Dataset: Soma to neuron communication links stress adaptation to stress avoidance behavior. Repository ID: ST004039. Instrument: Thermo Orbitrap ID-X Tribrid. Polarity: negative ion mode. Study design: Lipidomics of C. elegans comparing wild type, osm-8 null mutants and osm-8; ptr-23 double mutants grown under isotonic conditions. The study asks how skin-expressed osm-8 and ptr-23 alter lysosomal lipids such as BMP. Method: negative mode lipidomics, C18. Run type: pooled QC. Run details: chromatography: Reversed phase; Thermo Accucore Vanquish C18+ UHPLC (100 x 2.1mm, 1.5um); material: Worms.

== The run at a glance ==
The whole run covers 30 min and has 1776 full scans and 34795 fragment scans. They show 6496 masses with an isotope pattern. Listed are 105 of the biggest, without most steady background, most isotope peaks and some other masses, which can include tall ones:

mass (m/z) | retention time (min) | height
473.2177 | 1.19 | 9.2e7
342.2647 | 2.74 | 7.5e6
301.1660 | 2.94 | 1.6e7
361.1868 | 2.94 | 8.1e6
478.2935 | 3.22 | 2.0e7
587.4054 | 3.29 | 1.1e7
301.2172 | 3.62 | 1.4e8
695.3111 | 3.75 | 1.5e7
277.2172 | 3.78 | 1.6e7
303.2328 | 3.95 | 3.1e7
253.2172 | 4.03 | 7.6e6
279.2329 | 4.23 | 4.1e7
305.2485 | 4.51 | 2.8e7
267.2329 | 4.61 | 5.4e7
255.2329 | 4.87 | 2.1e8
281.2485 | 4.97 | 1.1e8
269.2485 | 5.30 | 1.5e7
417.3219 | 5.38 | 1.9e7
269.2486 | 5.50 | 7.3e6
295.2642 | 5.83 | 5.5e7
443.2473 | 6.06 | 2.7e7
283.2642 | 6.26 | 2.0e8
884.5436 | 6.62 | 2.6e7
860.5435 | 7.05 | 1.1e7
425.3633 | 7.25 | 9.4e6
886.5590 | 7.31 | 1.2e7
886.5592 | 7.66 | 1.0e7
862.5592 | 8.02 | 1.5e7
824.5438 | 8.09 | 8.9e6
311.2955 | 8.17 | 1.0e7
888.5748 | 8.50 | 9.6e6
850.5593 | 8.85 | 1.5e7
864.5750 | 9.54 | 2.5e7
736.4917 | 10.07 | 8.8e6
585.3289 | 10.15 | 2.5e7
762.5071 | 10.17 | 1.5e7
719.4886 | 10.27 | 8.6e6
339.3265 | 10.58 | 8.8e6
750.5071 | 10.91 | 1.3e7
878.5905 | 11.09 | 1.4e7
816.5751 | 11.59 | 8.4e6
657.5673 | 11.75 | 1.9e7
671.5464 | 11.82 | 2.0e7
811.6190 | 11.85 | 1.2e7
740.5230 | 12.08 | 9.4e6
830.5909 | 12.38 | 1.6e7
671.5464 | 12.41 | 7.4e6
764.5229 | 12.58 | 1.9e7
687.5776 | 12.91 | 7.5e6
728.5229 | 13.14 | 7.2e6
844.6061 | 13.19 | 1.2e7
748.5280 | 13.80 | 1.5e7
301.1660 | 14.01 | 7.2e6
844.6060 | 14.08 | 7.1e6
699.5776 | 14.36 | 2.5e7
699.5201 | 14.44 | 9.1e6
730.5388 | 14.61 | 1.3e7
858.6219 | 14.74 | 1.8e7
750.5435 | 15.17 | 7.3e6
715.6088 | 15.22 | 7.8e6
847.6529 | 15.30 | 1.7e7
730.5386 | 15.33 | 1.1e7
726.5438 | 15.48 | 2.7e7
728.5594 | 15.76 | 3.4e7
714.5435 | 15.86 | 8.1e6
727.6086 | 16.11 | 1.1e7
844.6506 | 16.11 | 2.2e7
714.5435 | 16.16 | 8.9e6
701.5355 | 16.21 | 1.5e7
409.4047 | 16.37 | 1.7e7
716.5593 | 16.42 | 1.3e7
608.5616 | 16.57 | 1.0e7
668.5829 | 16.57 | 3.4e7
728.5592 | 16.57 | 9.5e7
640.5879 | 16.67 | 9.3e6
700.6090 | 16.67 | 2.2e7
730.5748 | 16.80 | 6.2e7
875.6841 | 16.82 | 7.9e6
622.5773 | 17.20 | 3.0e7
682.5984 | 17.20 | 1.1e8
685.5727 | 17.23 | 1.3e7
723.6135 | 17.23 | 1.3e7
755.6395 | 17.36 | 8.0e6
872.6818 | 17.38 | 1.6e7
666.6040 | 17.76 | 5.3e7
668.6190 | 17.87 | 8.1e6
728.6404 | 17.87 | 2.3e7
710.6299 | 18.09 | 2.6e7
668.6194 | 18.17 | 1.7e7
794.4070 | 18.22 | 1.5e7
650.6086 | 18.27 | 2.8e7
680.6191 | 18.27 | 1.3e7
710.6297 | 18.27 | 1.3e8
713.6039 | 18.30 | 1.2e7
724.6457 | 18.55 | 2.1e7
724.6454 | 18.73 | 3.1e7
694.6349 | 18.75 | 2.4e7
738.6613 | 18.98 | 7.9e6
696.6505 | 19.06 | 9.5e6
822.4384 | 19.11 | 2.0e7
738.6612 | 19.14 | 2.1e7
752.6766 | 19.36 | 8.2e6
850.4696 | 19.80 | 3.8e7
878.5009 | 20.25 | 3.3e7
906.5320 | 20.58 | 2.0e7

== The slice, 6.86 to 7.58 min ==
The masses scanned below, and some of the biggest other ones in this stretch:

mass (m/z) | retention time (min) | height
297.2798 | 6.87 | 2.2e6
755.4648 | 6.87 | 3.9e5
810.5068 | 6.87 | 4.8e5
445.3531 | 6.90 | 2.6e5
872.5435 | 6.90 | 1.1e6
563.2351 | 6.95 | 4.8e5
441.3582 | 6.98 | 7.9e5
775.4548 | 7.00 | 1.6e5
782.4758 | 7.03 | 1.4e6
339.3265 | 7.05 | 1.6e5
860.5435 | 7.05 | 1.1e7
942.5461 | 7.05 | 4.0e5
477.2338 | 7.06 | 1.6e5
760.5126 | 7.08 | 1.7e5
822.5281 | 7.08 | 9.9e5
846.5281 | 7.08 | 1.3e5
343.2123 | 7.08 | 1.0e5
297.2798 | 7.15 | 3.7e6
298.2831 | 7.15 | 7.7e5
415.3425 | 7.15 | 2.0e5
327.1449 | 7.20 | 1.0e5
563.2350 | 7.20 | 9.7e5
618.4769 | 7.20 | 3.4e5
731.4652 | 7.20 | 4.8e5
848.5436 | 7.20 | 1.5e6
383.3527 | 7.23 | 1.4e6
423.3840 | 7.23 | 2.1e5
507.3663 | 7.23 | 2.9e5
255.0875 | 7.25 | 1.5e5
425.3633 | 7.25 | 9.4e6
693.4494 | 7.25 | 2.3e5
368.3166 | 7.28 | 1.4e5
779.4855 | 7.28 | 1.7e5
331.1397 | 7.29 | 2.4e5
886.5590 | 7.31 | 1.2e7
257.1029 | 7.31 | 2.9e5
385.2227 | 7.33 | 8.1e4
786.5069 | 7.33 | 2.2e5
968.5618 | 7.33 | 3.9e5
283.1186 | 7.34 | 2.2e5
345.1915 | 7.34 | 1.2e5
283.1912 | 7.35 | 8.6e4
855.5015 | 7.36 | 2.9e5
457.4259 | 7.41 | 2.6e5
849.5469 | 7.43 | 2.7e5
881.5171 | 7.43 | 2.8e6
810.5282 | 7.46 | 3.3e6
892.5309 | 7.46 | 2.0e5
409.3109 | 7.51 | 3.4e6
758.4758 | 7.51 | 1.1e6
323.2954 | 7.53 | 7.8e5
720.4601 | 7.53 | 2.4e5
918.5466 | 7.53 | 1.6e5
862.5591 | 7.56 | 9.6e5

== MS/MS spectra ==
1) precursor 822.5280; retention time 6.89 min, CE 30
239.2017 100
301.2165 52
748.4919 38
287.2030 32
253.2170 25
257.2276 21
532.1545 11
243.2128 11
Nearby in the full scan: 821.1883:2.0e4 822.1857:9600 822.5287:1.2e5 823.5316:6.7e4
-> PC 35:6, C43H74NO8P, [M+CH3COO]-; phosphatidylcholine by its class-specific fragments.
Peak assignments:
239.2017 C15H27O2-
243.2128 C18H27-
253.2170 C16H29O2-
257.2276 C19H29-
301.2165 C20H29O2-
748.4919 C42H71NO8P- (C3H6O2 lost)

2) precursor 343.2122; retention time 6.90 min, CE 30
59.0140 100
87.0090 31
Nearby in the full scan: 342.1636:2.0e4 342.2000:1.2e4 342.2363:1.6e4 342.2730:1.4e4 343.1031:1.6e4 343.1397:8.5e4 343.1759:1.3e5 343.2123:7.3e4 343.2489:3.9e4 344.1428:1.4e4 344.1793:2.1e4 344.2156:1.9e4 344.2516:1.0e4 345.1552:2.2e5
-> Ion formula C18H31O6-; adduct and structure open. Estimated probability 0.98.
Peak assignments:
59.0140 C2H3O2-
87.0090 C3H3O3-

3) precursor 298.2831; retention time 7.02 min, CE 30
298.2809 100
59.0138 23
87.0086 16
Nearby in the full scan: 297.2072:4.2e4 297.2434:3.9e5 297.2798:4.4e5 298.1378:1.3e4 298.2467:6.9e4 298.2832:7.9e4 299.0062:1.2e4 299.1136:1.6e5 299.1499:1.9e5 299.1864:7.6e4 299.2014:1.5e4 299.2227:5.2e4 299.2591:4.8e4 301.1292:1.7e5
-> Best ion formula, uncertain: C19H37O2-. What was isolated is the M+1 isotope of that ion. Estimated probability 0.88. The spectrum may be mixed.

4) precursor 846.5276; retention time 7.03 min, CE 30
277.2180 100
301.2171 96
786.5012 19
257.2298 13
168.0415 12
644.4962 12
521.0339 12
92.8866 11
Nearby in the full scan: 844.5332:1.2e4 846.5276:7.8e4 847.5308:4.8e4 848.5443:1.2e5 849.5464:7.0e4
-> Ion C47H77NO10P-, likely [M+HCOO]- of C46H76NO8P; structure open. Estimated probability 0.98. Class: Glycerophospholipids.
Peak assignments:
277.2180 C18H29O2-
301.2171 C20H29O2-

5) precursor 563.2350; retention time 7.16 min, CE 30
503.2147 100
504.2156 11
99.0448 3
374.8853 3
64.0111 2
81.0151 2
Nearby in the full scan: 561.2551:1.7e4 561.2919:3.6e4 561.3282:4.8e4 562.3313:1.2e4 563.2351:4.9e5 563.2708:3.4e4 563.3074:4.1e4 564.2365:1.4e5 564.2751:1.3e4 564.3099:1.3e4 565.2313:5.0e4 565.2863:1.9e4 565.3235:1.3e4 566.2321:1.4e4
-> Level 4: C32H33F2N2O5-.
Peak assignments:
503.2147 C30H29F2N2O3- (C2H4O2 lost)

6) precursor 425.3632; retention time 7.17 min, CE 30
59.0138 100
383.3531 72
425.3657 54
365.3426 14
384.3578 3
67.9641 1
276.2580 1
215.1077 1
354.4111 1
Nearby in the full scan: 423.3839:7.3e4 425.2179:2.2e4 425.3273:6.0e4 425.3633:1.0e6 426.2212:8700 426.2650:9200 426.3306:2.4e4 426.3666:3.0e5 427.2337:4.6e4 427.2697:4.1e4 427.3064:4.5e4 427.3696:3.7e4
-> Ion formula C26H49O4-; adduct and structure open. Estimated probability 1.00. Class: Fatty Acyls.
Peak assignments:
59.0138 C2H3O2-
365.3426 C24H45O2- (C2H4O2 lost)
383.3531 C24H47O3- (C2H2O lost)
425.3657 precursor

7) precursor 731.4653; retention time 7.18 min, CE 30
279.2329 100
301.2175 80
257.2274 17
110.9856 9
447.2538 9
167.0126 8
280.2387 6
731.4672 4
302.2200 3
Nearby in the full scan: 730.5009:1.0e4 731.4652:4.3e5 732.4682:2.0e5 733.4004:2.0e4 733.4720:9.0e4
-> Ion C42H68O8P-, likely [M-H]- of C42H69O8P; structure open. Estimated probability 0.99. Class: Glycerophospholipids.
Structure candidates for C42H69O8P [M-H]-, most likely first:
CCC=CCC=CCC=CCC=CCC=CCCCC(=O)OC(COC(=O)CCCCCCCC=CCC=CCCCCC)COP(=O)(O)OC: 46%
CCC=CCC=CCC=CCC=CCC=CCCCC(=O)OCC(COP(=O)(O)OC)OC(=O)CCCCCCCC=CCC=CCCCCC (in silico): 6%
something else: 48%
Peak assignments:
110.9856 CH4O4P-
257.2274 C19H29-
279.2329 C18H31O2-
301.2175 C20H29O2-
731.4672 precursor

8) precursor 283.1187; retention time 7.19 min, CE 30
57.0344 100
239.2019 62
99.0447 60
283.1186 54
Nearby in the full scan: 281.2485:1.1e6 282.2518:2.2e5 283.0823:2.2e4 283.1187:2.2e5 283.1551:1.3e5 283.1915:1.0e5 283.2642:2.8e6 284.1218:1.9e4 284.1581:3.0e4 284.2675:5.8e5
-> Best ion formula, uncertain: C14H19O6-. A better scan would help confirm this. Estimated probability 0.89. The spectrum may be mixed.
Peak assignments:
57.0344 C3H5O-
99.0447 C5H7O2-
283.1186 precursor

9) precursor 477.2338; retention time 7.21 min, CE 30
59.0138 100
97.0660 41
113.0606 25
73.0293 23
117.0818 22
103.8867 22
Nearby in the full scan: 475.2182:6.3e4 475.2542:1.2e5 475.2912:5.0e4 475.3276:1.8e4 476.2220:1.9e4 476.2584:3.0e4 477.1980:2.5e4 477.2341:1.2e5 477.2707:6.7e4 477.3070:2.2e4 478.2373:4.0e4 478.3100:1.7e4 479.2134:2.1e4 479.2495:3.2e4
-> Ion formula C22H37O11-; adduct and structure open. Estimated probability 0.96.
Peak assignments:
59.0138 C2H3O2-
73.0293 C3H5O2-
97.0660 C6H9O-
113.0606 C6H9O2-

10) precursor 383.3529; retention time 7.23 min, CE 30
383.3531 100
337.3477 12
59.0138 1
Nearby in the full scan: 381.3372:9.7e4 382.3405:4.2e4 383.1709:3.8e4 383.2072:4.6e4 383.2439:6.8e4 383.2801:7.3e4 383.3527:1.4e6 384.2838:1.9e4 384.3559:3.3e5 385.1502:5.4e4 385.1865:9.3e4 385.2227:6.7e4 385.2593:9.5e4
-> Appears at about the same time as scan 6, which has this ion among its fragments, so it may be a piece formed before the scan. Without that clue: Ion formula C24H47O3-; adduct and structure open. Estimated probability 1.00. Class: Fatty Acyls.
Peak assignments:
59.0138 C2H3O2-
337.3477 C23H45O- (CH2O2 lost)
383.3531 precursor

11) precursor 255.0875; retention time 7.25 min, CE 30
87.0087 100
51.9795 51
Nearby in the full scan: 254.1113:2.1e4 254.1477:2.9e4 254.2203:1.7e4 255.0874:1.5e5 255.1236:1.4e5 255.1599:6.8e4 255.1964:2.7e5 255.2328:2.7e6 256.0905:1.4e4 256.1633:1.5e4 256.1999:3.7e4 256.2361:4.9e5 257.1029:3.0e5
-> Ion formula C12H15O6-; adduct and structure open. A better scan would help confirm this. Estimated probability 0.92. The spectrum may be mixed.
Peak assignments:
87.0087 C3H3O3-

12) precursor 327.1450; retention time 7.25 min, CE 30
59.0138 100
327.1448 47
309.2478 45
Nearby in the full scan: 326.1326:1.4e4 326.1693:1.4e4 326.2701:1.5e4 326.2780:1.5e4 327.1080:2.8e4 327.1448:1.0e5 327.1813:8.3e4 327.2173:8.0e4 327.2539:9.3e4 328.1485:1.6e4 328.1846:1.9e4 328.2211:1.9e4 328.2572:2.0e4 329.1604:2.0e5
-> Best ion formula, uncertain: C16H23O7-. A better scan would help confirm this. Estimated probability 0.88. The spectrum may be mixed.
Peak assignments:
59.0138 C2H3O2-
327.1448 precursor

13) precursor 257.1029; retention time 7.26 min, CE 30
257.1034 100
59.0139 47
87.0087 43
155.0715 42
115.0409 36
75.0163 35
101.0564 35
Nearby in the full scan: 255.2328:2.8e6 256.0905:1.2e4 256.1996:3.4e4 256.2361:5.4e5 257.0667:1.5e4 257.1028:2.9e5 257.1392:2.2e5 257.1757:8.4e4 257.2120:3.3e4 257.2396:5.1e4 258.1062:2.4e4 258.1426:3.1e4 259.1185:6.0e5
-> Best ion formula, uncertain: C12H17O6-. Estimated probability 0.65. The spectrum may be mixed.
Structure candidates for C12H18O6 [M-H]-, most likely first:
CCCCOC1=CC(C(O)COC(C)=O)OC1=O: 10%
8alpha-Acetoxy-5alpha-hydroxy-7-oxodecan-10-olide, CC(=O)OC1CC(C)OC(=O)CCC(O)CC1=O: 4%
something else: 86%
Peak assignments:
59.0139 C2H3O2-
87.0087 C3H3O3-
115.0409 C5H7O3-
155.0715 C8H11O3-
257.1034 precursor

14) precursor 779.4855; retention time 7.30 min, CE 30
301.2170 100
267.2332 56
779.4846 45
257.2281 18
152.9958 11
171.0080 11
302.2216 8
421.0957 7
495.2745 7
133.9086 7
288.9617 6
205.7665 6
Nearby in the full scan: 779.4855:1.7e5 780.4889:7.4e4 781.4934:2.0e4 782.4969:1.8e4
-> PG 17:1_20:5, C43H73O10P, [M-H]-; phosphatidylglycerol (or its isomer BMP) by its class-specific fragments. Chain lengths come from the fragments; sn-positions and double-bond positions are open.
Peak assignments:
152.9958 C3H6O5P-
257.2281 C19H29-
267.2332 C17H31O2-
301.2170 C20H29O2-
779.4846 precursor

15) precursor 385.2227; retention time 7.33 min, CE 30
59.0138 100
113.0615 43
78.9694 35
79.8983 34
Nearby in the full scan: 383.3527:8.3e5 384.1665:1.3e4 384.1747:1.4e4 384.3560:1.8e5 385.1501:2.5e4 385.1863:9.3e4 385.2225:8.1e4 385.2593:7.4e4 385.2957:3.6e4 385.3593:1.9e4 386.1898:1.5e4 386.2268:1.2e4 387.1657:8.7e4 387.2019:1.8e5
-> Ion formula C20H33O7-; adduct and structure open. Estimated probability 0.90.
Peak assignments:
59.0138 C2H3O2-
113.0615 C6H9O2-

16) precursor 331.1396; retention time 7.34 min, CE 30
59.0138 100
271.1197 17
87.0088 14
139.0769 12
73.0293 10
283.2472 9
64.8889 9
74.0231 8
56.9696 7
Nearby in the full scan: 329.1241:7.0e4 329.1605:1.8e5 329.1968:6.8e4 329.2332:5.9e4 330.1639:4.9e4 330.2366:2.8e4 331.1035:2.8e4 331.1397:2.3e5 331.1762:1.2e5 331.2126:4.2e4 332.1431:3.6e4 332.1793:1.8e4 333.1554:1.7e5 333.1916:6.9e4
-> Ion formula C15H23O8-; adduct and structure open. Estimated probability 0.99.
Peak assignments:
59.0138 C2H3O2-
73.0293 C3H5O2-
87.0088 C3H3O3-
139.0769 C8H11O2-
271.1197 C13H19O6- (C2H4O2 lost)

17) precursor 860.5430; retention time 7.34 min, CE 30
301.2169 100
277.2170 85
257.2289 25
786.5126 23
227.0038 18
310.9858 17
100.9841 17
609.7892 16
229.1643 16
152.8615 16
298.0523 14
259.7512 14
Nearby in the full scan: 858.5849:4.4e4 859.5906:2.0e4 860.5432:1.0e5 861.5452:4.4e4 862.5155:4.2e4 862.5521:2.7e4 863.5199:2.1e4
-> Lipid: PC 18:3_20:5 (C46H76NO8P, [M+CH3COO]-). Chain lengths come from the fragments; sn-positions and double-bond positions are open.
Peak assignments:
277.2170 C18H29O2-
301.2169 C20H29O2-

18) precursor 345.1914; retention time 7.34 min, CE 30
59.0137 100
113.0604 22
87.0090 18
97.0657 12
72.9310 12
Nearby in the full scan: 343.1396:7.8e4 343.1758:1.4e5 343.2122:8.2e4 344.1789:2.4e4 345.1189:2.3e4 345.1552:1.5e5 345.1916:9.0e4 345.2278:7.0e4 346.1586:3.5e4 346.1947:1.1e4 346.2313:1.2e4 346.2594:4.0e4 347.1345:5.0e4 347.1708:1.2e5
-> Ion formula C17H29O7-; adduct and structure open. Estimated probability 0.97.
Peak assignments:
59.0137 C2H3O2-
87.0090 C3H3O3-
97.0657 C6H9O-
113.0604 C6H9O2-

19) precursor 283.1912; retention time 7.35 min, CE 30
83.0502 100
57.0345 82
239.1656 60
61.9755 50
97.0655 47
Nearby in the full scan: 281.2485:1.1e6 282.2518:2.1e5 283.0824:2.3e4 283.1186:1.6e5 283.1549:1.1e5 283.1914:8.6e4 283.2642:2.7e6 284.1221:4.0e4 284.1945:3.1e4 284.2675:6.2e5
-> Ion formula C16H27O4-; adduct and structure open. Estimated probability 0.99.
Peak assignments:
57.0345 C3H5O-
83.0502 C5H7O-
97.0655 C6H9O-
239.1656 C14H23O3- (C2H4O lost)

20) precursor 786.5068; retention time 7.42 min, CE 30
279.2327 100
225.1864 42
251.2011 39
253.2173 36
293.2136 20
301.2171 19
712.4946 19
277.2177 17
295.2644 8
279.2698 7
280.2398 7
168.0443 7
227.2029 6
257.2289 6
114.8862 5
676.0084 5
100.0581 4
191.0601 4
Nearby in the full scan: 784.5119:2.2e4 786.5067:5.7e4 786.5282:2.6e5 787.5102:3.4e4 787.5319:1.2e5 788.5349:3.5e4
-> Ion C45H73NO8P-, likely [M-H]- of C45H74NO8P; structure open. Estimated probability 0.97. Class: Glycerophospholipids.
Structure candidates for C45H74NO8P [M-H]-, most likely first:
CCC=CCC=CCC=CCC=CCC=CCCCC(=O)OC(COC(=O)CCCCCCCC=CCC=CCC=CCC)COP(=O)(O)OCCN(C)C: 21%
CCC=CCC=CCC=CCC=CCC=CCCCC(=O)OCC(COP(=O)(O)OCCN(C)C)OC(=O)CCCCCCCC=CCC=CCC=CCC: 14%
something else: 65%
Peak assignments:
225.1864 C14H25O2-
251.2011 C16H27O2-
253.2173 C16H29O2-
277.2177 C18H29O2-
279.2327 C18H31O2-
279.2698 C19H35O-
295.2644 C19H35O2-
301.2171 C20H29O2-

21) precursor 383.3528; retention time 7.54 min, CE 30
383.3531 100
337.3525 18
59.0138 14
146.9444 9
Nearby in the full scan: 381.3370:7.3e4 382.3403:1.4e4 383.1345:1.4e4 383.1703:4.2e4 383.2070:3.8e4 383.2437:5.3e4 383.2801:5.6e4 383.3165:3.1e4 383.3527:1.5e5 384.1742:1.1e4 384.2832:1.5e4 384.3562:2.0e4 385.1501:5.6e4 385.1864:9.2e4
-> This mass peaks at the same time as that of scan 6, which has this ion among its fragments, so it may be a piece formed before the scan. Without that clue: Ion formula C24H47O3-; adduct and structure open. A better scan would help confirm this. The spectrum may be mixed.

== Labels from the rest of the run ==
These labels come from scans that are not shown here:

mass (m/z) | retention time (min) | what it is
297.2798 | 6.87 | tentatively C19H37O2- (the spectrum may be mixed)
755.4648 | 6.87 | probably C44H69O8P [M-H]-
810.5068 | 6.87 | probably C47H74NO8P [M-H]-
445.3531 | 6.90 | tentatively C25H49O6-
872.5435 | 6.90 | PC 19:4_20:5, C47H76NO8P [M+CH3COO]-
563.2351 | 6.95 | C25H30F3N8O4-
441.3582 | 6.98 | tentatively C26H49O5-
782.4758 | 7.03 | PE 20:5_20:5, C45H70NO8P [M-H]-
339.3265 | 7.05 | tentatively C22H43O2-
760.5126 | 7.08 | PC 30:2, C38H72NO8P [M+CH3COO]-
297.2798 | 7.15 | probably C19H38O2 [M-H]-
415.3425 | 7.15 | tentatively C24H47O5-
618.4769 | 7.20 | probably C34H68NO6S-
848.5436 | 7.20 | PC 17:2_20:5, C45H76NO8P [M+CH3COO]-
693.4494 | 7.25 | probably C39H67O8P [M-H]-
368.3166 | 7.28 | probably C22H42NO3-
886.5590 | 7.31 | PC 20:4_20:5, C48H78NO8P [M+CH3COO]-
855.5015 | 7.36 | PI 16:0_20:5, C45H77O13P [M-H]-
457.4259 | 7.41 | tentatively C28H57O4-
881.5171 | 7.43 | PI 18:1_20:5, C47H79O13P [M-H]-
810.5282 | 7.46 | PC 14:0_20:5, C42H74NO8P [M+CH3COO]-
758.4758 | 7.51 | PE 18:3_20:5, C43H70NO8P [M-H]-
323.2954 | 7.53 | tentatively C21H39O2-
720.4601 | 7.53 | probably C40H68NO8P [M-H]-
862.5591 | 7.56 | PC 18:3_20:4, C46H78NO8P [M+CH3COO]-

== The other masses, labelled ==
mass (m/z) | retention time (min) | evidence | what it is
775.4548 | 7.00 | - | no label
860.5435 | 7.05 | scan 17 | PC 18:3_20:5, C46H76NO8P [M+CH3COO]-
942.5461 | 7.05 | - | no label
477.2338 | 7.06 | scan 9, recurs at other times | C22H37O11- (perhaps background, or a peak's tail)
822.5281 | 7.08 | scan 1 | PC 35:6, C43H74NO8P [M+CH3COO]-
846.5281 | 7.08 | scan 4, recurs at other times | probably C46H76NO8P [M+HCOO]- (perhaps background, or a peak's tail)
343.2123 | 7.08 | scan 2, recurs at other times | C18H31O6- (perhaps background, or a peak's tail)
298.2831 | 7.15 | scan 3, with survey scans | probably an isotope peak of 297.2798
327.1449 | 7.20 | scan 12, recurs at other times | tentatively C16H23O7- (the spectrum may be mixed) (perhaps background, or a peak's tail)
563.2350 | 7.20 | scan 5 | C32H33F2N2O5-
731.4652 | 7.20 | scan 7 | probably C42H69O8P [M-H]-
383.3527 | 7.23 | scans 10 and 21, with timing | C24H47O3-, probably an in-source fragment of the molecule that gives 425.3633 (C26H49O4-)
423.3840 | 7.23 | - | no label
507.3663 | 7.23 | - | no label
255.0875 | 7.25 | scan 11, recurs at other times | probably C12H15O6- (the spectrum may be mixed) (perhaps background, or a peak's tail)
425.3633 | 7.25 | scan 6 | C26H49O4-
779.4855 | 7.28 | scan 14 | PG 17:1_20:5 or its isomer BMP, C43H73O10P [M-H]-
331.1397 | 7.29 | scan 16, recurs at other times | C15H23O8- (perhaps background, or a peak's tail)
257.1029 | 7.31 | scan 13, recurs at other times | tentatively C12H17O6- (the spectrum may be mixed) (perhaps background, or a peak's tail)
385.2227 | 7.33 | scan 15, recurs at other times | C20H33O7- (perhaps background, or a peak's tail)
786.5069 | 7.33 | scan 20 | probably C45H74NO8P [M-H]-
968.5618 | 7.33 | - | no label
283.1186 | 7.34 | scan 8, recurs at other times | tentatively C14H19O6- (the spectrum may be mixed) (perhaps background, or a peak's tail)
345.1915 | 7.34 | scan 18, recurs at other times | C17H29O7- (perhaps background, or a peak's tail)
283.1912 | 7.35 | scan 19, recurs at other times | C16H27O4- (perhaps background, or a peak's tail)
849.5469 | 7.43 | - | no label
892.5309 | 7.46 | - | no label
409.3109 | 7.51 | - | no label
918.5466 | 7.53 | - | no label